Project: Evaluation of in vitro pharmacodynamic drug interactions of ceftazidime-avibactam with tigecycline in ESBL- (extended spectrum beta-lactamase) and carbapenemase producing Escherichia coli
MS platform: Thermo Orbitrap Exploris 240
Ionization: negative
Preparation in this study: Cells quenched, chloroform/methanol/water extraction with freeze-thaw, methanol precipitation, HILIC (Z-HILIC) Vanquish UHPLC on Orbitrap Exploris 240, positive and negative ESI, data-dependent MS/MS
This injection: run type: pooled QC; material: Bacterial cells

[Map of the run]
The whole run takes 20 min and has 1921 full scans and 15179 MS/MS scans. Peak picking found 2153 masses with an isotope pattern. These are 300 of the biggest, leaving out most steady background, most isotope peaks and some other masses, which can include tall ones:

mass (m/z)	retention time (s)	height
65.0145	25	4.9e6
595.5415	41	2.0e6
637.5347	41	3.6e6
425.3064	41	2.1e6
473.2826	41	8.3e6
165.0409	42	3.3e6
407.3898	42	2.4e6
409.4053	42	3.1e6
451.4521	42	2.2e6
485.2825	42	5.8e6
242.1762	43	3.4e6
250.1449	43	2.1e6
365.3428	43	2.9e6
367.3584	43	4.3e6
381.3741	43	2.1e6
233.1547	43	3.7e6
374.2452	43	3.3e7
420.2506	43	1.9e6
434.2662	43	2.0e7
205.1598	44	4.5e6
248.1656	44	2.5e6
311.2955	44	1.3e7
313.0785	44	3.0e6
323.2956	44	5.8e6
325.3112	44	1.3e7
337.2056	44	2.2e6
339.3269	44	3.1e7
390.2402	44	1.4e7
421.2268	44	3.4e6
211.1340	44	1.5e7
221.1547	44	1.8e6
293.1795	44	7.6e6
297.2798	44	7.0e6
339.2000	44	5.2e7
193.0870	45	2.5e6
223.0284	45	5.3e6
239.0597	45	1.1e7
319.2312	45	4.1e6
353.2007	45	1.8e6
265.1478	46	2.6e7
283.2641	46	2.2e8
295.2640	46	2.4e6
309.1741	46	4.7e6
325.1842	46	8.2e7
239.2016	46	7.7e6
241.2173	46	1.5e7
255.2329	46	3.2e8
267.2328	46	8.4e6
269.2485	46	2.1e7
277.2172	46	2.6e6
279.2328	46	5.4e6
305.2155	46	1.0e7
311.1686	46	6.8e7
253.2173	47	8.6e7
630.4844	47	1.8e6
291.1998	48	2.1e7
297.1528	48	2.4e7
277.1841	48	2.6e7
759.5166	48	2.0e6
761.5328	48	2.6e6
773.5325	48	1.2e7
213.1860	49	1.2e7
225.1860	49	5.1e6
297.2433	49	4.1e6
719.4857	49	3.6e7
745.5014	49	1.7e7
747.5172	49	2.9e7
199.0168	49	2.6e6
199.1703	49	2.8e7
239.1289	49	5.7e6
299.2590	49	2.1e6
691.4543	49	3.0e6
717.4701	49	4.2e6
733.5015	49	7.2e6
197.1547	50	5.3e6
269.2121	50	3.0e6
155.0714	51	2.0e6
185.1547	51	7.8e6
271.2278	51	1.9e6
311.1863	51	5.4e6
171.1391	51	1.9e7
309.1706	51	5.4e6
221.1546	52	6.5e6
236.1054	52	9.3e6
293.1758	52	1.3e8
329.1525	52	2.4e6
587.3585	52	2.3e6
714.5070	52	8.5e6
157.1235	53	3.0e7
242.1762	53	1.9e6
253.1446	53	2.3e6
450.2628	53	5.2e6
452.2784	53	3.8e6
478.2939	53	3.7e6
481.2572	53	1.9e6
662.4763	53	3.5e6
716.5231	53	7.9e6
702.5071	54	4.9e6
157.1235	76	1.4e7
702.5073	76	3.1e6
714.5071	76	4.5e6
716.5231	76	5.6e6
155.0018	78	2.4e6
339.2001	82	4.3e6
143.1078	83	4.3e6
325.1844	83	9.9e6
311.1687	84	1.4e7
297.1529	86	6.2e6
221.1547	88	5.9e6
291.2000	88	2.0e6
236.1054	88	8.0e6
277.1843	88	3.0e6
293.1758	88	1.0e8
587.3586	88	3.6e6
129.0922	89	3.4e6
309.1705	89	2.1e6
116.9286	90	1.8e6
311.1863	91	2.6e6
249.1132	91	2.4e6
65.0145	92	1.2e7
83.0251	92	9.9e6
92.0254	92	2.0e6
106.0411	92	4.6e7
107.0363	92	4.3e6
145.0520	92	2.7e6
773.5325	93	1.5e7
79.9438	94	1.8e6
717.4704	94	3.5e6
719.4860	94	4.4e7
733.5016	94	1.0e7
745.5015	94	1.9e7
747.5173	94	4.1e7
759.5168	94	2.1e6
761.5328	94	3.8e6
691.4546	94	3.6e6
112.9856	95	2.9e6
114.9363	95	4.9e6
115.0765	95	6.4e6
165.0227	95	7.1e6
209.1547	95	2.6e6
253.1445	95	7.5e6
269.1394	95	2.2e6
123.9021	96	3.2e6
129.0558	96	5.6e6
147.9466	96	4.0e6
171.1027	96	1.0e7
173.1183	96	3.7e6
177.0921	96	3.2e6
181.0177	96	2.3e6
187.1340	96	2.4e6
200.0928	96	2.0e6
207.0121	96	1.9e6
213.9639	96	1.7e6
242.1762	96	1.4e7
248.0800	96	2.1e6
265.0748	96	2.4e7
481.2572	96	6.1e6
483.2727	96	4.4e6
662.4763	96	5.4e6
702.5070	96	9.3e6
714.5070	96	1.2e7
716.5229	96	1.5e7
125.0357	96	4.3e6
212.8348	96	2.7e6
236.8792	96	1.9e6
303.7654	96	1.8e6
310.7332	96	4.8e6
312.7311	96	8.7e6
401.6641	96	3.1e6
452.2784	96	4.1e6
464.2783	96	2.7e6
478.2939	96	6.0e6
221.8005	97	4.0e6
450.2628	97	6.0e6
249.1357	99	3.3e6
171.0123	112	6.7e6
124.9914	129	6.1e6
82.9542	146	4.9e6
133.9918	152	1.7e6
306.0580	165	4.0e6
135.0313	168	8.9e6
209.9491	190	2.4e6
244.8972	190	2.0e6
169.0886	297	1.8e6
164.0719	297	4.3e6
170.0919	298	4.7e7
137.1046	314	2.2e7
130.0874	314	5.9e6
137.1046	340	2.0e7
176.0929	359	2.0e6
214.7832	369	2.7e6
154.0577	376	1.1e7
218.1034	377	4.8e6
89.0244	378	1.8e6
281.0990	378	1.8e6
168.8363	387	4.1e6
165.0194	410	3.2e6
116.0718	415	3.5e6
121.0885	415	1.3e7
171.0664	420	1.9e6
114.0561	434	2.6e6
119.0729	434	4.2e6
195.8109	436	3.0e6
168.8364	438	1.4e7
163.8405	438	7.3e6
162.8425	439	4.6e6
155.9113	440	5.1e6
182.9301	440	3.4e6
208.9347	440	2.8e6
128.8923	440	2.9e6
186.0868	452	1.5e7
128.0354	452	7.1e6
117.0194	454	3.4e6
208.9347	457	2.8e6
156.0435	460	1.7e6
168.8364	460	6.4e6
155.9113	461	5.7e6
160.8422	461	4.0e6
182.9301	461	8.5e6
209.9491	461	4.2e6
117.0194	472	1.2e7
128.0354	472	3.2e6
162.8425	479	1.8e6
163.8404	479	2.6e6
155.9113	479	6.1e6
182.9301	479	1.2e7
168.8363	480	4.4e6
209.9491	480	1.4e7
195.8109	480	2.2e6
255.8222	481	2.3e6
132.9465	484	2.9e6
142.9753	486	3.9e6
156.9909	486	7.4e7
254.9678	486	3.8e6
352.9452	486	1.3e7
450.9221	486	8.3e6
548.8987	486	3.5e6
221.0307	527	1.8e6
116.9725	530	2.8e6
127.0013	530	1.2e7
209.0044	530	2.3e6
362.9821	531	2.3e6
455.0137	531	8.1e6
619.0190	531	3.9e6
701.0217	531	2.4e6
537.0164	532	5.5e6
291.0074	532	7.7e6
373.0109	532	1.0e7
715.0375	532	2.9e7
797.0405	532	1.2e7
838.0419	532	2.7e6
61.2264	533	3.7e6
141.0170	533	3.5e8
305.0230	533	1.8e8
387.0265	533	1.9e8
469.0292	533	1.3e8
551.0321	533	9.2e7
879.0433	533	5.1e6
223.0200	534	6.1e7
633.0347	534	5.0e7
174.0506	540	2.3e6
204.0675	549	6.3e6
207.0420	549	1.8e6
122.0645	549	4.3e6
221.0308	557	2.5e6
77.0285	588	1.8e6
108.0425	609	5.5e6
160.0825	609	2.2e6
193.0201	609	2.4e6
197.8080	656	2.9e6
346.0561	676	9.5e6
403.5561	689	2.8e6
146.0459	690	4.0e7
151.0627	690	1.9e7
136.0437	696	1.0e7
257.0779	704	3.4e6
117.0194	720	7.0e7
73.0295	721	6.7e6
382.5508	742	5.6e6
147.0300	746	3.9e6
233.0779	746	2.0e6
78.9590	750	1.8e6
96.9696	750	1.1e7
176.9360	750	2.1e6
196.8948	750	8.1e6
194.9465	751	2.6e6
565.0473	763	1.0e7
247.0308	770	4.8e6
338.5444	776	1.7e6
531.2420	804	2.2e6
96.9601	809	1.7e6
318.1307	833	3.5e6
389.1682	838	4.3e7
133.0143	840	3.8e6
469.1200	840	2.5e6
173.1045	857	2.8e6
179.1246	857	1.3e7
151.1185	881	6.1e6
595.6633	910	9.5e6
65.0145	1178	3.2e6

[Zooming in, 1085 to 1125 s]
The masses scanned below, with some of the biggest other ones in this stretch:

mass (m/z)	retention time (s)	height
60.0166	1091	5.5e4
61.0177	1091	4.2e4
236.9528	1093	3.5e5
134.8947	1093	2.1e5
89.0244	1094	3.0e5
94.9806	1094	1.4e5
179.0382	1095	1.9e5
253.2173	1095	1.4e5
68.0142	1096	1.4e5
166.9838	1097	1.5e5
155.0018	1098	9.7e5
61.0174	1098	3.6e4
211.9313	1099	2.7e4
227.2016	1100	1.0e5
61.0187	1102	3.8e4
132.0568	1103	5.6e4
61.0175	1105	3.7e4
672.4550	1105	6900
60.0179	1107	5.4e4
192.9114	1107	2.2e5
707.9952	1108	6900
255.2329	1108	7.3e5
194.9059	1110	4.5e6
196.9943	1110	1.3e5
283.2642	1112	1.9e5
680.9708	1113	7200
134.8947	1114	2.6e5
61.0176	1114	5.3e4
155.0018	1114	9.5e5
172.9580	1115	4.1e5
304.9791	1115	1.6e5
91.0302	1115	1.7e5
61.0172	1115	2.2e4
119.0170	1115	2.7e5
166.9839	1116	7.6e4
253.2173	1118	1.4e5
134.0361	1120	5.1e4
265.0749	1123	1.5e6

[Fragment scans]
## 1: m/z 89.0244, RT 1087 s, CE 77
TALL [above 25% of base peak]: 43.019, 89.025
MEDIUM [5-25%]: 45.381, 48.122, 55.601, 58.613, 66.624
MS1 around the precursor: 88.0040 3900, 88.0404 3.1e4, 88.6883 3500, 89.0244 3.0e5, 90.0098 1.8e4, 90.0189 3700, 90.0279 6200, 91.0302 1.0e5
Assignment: Ion formula C3H5O3-; adduct and structure open. This scan alone may not settle the call.

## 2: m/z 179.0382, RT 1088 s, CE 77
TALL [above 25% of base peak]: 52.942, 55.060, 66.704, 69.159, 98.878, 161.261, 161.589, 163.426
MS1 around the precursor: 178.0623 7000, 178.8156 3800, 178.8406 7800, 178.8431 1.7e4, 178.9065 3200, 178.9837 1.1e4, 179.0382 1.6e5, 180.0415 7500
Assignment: Best ion formula, uncertain: C6H11O4S-. This scan alone may not settle the call. Some main peaks are unassigned, so the spectrum may be mixed.

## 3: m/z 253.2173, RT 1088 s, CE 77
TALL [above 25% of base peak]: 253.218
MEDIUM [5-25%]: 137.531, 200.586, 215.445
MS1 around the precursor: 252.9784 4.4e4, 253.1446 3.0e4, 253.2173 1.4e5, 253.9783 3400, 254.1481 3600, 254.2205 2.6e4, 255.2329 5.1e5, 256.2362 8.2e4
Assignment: Ion formula C16H29O2-; adduct and structure open. This scan alone may not settle the call.

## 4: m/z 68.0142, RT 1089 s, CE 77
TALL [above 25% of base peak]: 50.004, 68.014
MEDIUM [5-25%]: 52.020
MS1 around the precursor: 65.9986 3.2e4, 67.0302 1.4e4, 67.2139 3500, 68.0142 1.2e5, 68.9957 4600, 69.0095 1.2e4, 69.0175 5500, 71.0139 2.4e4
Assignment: Likely formula C3H3NO ([M-H]-, ion C3H2NO-). This scan alone may not settle the call. Confidence 0.86.

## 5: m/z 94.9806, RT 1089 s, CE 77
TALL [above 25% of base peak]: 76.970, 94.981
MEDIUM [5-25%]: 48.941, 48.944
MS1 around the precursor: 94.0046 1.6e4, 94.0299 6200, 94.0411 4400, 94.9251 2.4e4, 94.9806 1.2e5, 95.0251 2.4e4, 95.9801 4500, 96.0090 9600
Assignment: Ion formula CH3O3S-; adduct and structure open. This scan alone may not settle the call. Confidence 0.98.
Structure candidates for CH4O3S [M-H]-, most likely first:
- Methanesulfonic acid, CS(=O)(=O)O 0.26
- C=S(=O)(O)O 0.05
- hydroxymethanesulfinic acid, O=S(O)CO 0.03
- other 0.66

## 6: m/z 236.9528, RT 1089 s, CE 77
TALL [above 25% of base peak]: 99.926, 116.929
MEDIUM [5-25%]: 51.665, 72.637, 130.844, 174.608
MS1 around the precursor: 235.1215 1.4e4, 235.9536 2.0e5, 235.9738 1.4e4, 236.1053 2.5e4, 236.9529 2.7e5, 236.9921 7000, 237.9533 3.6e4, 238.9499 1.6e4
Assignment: Likely inorganic or metal-containing ion. This scan alone may not settle the call. Confidence 0.78.

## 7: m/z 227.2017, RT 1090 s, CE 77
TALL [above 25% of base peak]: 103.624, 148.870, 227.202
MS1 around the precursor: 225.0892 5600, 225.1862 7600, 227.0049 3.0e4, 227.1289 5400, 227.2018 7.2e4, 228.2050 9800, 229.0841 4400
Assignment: Ion formula C14H27O2-; adduct and structure open. This scan alone may not settle the call.

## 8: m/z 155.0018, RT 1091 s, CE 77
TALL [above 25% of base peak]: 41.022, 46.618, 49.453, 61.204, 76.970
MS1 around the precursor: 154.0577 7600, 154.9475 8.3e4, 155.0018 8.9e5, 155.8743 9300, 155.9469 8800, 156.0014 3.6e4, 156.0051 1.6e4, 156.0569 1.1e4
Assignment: Ion formula C3H7O5S-; adduct and structure open. This scan alone may not settle the call.

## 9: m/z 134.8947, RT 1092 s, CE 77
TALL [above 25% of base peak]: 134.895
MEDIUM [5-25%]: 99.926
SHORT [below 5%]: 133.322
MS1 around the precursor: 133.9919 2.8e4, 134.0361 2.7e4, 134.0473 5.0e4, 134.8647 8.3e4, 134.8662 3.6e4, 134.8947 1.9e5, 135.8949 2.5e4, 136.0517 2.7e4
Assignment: Likely inorganic or metal-containing ion. This scan alone may not settle the call. Confidence 0.78.

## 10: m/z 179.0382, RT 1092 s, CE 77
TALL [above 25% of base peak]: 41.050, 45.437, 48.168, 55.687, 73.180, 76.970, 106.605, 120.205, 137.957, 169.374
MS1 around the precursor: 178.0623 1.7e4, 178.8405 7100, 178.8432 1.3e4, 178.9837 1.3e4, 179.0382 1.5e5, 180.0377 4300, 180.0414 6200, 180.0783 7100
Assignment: Best ion formula, uncertain: C6H11O4S-. Some main peaks are unassigned, so the spectrum may be mixed.

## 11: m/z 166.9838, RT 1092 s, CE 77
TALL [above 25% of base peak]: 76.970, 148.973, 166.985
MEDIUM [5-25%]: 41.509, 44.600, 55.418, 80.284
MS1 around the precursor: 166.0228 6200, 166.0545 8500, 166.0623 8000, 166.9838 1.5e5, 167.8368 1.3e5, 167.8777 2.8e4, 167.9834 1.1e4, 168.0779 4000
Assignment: Likely inorganic or metal-containing ion. Confidence 0.80.

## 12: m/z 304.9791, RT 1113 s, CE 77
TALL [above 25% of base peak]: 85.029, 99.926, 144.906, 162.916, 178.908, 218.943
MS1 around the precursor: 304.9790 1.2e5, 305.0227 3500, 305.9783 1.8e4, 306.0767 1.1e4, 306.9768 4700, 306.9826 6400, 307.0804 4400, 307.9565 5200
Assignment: Likely inorganic or metal-containing ion. Confidence 0.80.

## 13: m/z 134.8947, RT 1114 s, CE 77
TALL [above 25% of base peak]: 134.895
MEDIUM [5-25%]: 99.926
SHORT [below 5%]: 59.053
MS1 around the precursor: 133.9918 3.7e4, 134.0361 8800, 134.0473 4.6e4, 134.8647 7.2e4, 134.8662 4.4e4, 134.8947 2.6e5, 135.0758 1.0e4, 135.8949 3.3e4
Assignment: Likely inorganic or metal-containing ion. This scan alone may not settle the call. Confidence 0.78.

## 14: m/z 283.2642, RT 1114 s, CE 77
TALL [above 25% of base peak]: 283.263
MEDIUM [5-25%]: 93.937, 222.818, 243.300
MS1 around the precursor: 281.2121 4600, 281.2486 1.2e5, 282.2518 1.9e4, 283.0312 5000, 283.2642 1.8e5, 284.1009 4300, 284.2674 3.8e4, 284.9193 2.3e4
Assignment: Ion formula C18H35O2-; adduct and structure open.

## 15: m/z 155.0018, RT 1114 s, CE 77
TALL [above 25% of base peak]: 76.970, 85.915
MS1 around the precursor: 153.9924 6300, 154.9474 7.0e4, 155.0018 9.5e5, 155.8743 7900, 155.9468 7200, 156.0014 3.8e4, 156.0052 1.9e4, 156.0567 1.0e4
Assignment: Ion formula C3H7O5S-; adduct and structure open. This scan alone may not settle the call. Confidence 0.91.

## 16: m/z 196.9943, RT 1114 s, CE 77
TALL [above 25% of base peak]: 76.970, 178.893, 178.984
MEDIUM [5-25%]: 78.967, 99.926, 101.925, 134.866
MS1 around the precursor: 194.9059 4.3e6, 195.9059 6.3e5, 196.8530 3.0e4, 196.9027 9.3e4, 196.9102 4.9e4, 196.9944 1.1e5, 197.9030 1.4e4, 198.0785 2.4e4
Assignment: Likely inorganic or metal-containing ion. Confidence 0.80. The spectrum may be mixed.

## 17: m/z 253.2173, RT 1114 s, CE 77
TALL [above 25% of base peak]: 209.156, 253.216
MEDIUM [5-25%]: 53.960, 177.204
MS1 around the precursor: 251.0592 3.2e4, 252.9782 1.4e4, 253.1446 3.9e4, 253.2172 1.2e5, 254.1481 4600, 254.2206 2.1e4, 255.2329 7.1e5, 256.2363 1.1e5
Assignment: Likely formula C16H30O2 ([M-H]-, ion C16H29O2-).

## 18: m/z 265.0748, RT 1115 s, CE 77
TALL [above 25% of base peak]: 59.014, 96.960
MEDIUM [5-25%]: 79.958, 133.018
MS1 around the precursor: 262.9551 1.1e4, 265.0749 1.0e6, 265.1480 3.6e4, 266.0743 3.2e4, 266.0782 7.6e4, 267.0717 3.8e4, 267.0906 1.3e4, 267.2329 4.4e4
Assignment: Likely formula C10H18O6S ([M-H]-, ion C10H17O6S-). This scan alone may not settle the call. Confidence 0.78.

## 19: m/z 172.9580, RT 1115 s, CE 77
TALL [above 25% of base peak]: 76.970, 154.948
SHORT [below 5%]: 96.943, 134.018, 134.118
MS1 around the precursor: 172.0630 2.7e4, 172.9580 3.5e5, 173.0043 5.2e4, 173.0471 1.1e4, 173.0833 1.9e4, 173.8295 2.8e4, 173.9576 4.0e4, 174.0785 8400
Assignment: Likely inorganic or metal-containing ion. Confidence 0.65.

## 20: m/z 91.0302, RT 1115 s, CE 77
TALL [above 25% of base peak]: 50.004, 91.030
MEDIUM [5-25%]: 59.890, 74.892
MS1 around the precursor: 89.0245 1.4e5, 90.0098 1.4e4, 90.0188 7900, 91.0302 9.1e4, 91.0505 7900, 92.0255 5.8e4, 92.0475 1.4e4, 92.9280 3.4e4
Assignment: Likely formula C5H4N2 ([M-H]-, ion C5H3N2-). Confidence 0.85.
Structure candidates for C5H4N2 [M-H]-, most likely first:
- Pyrrole-2-carbonitrile, N#Cc1ccc[nH]1 0.37
- 1H-pyrrole-3-carbonitrile, N#Cc1cc[nH]c1 0.05
- other 0.58

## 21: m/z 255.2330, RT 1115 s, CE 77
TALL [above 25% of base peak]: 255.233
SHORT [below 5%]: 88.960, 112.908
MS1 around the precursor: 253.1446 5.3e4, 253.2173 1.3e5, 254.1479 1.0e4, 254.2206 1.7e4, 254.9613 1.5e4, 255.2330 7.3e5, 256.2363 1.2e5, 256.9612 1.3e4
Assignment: Ion formula C16H31O2-; adduct and structure open. This scan alone may not settle the call.

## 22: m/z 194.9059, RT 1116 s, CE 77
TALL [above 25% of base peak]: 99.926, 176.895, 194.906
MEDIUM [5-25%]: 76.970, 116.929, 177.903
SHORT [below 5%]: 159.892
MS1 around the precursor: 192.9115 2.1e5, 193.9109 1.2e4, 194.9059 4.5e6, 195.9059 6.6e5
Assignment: Likely inorganic or metal-containing ion. Confidence 0.80.

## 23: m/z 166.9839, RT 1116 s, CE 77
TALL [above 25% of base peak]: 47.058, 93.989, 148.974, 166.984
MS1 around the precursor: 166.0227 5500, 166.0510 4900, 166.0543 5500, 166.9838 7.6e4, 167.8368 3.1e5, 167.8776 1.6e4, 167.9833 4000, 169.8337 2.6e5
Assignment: Best ion formula, uncertain: C4H7O3S2-. This scan alone may not settle the call.

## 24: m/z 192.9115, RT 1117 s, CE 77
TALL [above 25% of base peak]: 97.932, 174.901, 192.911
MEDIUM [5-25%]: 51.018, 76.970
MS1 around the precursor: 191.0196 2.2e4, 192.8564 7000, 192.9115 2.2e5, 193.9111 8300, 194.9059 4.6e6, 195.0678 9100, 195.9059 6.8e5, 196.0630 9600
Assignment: Likely inorganic or metal-containing ion. This scan alone may not settle the call. Confidence 0.78.

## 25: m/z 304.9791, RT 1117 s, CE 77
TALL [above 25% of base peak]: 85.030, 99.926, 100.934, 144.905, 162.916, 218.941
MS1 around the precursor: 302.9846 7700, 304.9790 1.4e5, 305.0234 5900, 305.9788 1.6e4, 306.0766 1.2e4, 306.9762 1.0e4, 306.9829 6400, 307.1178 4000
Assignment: Likely inorganic or metal-containing ion. Confidence 0.80.

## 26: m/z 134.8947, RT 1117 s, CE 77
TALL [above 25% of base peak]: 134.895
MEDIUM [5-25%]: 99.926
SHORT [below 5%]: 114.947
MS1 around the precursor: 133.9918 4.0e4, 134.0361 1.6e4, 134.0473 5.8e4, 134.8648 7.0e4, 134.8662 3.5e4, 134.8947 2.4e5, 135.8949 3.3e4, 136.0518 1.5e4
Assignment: Likely inorganic or metal-containing ion. This scan alone may not settle the call. Confidence 0.78.

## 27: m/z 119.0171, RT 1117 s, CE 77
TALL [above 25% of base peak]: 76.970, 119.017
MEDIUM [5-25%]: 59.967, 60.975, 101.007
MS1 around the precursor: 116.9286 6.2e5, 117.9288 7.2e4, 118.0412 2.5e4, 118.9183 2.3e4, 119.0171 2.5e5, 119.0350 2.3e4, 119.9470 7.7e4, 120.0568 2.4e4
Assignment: Best ion formula, uncertain: C4H7O2S-. Confidence 0.51. Likely class: Sulfonyls.

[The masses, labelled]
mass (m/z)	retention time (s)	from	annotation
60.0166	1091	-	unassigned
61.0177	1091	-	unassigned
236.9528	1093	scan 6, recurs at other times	probably an inorganic or metal-containing ion (perhaps background, or a peak's tail)
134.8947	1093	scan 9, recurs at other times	probably an inorganic or metal-containing ion (perhaps background, or a peak's tail)
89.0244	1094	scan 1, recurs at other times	probably C3H5O3- (perhaps background, or a peak's tail)
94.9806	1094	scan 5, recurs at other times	probably CH3O3S- (perhaps background, or a peak's tail)
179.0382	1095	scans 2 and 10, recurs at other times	tentatively C6H11O4S- (the spectrum may be mixed) (perhaps background, or a peak's tail)
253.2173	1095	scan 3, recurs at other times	probably C16H29O2- (perhaps background, or a peak's tail)
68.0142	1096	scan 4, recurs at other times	probably C3H3NO [M-H]- (perhaps background, or a peak's tail)
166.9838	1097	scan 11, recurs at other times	probably an inorganic or metal-containing ion (perhaps background, or a peak's tail)
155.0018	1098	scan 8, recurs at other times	probably C3H7O5S- (perhaps background, or a peak's tail)
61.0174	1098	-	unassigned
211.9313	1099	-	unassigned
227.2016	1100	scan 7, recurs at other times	probably C14H27O2- (perhaps background, or a peak's tail)
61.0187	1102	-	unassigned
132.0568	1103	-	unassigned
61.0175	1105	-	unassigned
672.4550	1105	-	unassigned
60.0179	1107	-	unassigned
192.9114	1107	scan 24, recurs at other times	probably an inorganic or metal-containing ion (perhaps background, or a peak's tail)
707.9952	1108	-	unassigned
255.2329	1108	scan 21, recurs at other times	probably C16H31O2- (perhaps background, or a peak's tail)
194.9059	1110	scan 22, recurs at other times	probably an inorganic or metal-containing ion (perhaps background, or a peak's tail)
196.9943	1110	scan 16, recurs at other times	probably an inorganic or metal-containing ion (perhaps background, or a peak's tail)
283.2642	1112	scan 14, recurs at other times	probably C18H35O2- (perhaps background, or a peak's tail)
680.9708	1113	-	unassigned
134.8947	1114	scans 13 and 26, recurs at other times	probably an inorganic or metal-containing ion (perhaps background, or a peak's tail)
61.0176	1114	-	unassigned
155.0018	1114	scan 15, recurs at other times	probably C3H7O5S- (perhaps background, or a peak's tail)
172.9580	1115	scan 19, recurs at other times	probably an inorganic or metal-containing ion (perhaps background, or a peak's tail)
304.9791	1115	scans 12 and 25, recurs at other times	probably an inorganic or metal-containing ion (perhaps background, or a peak's tail)
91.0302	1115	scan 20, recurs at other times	probably C5H4N2 [M-H]- (perhaps background, or a peak's tail)
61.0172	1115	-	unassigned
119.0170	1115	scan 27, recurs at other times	tentatively C4H7O2S- (perhaps background, or a peak's tail)
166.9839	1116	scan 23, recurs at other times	tentatively C4H7O3S2- (perhaps background, or a peak's tail)
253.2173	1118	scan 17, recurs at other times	probably C16H30O2 [M-H]- (perhaps background, or a peak's tail)
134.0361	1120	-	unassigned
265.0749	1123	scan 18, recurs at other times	probably C10H18O6S [M-H]- (perhaps background, or a peak's tail)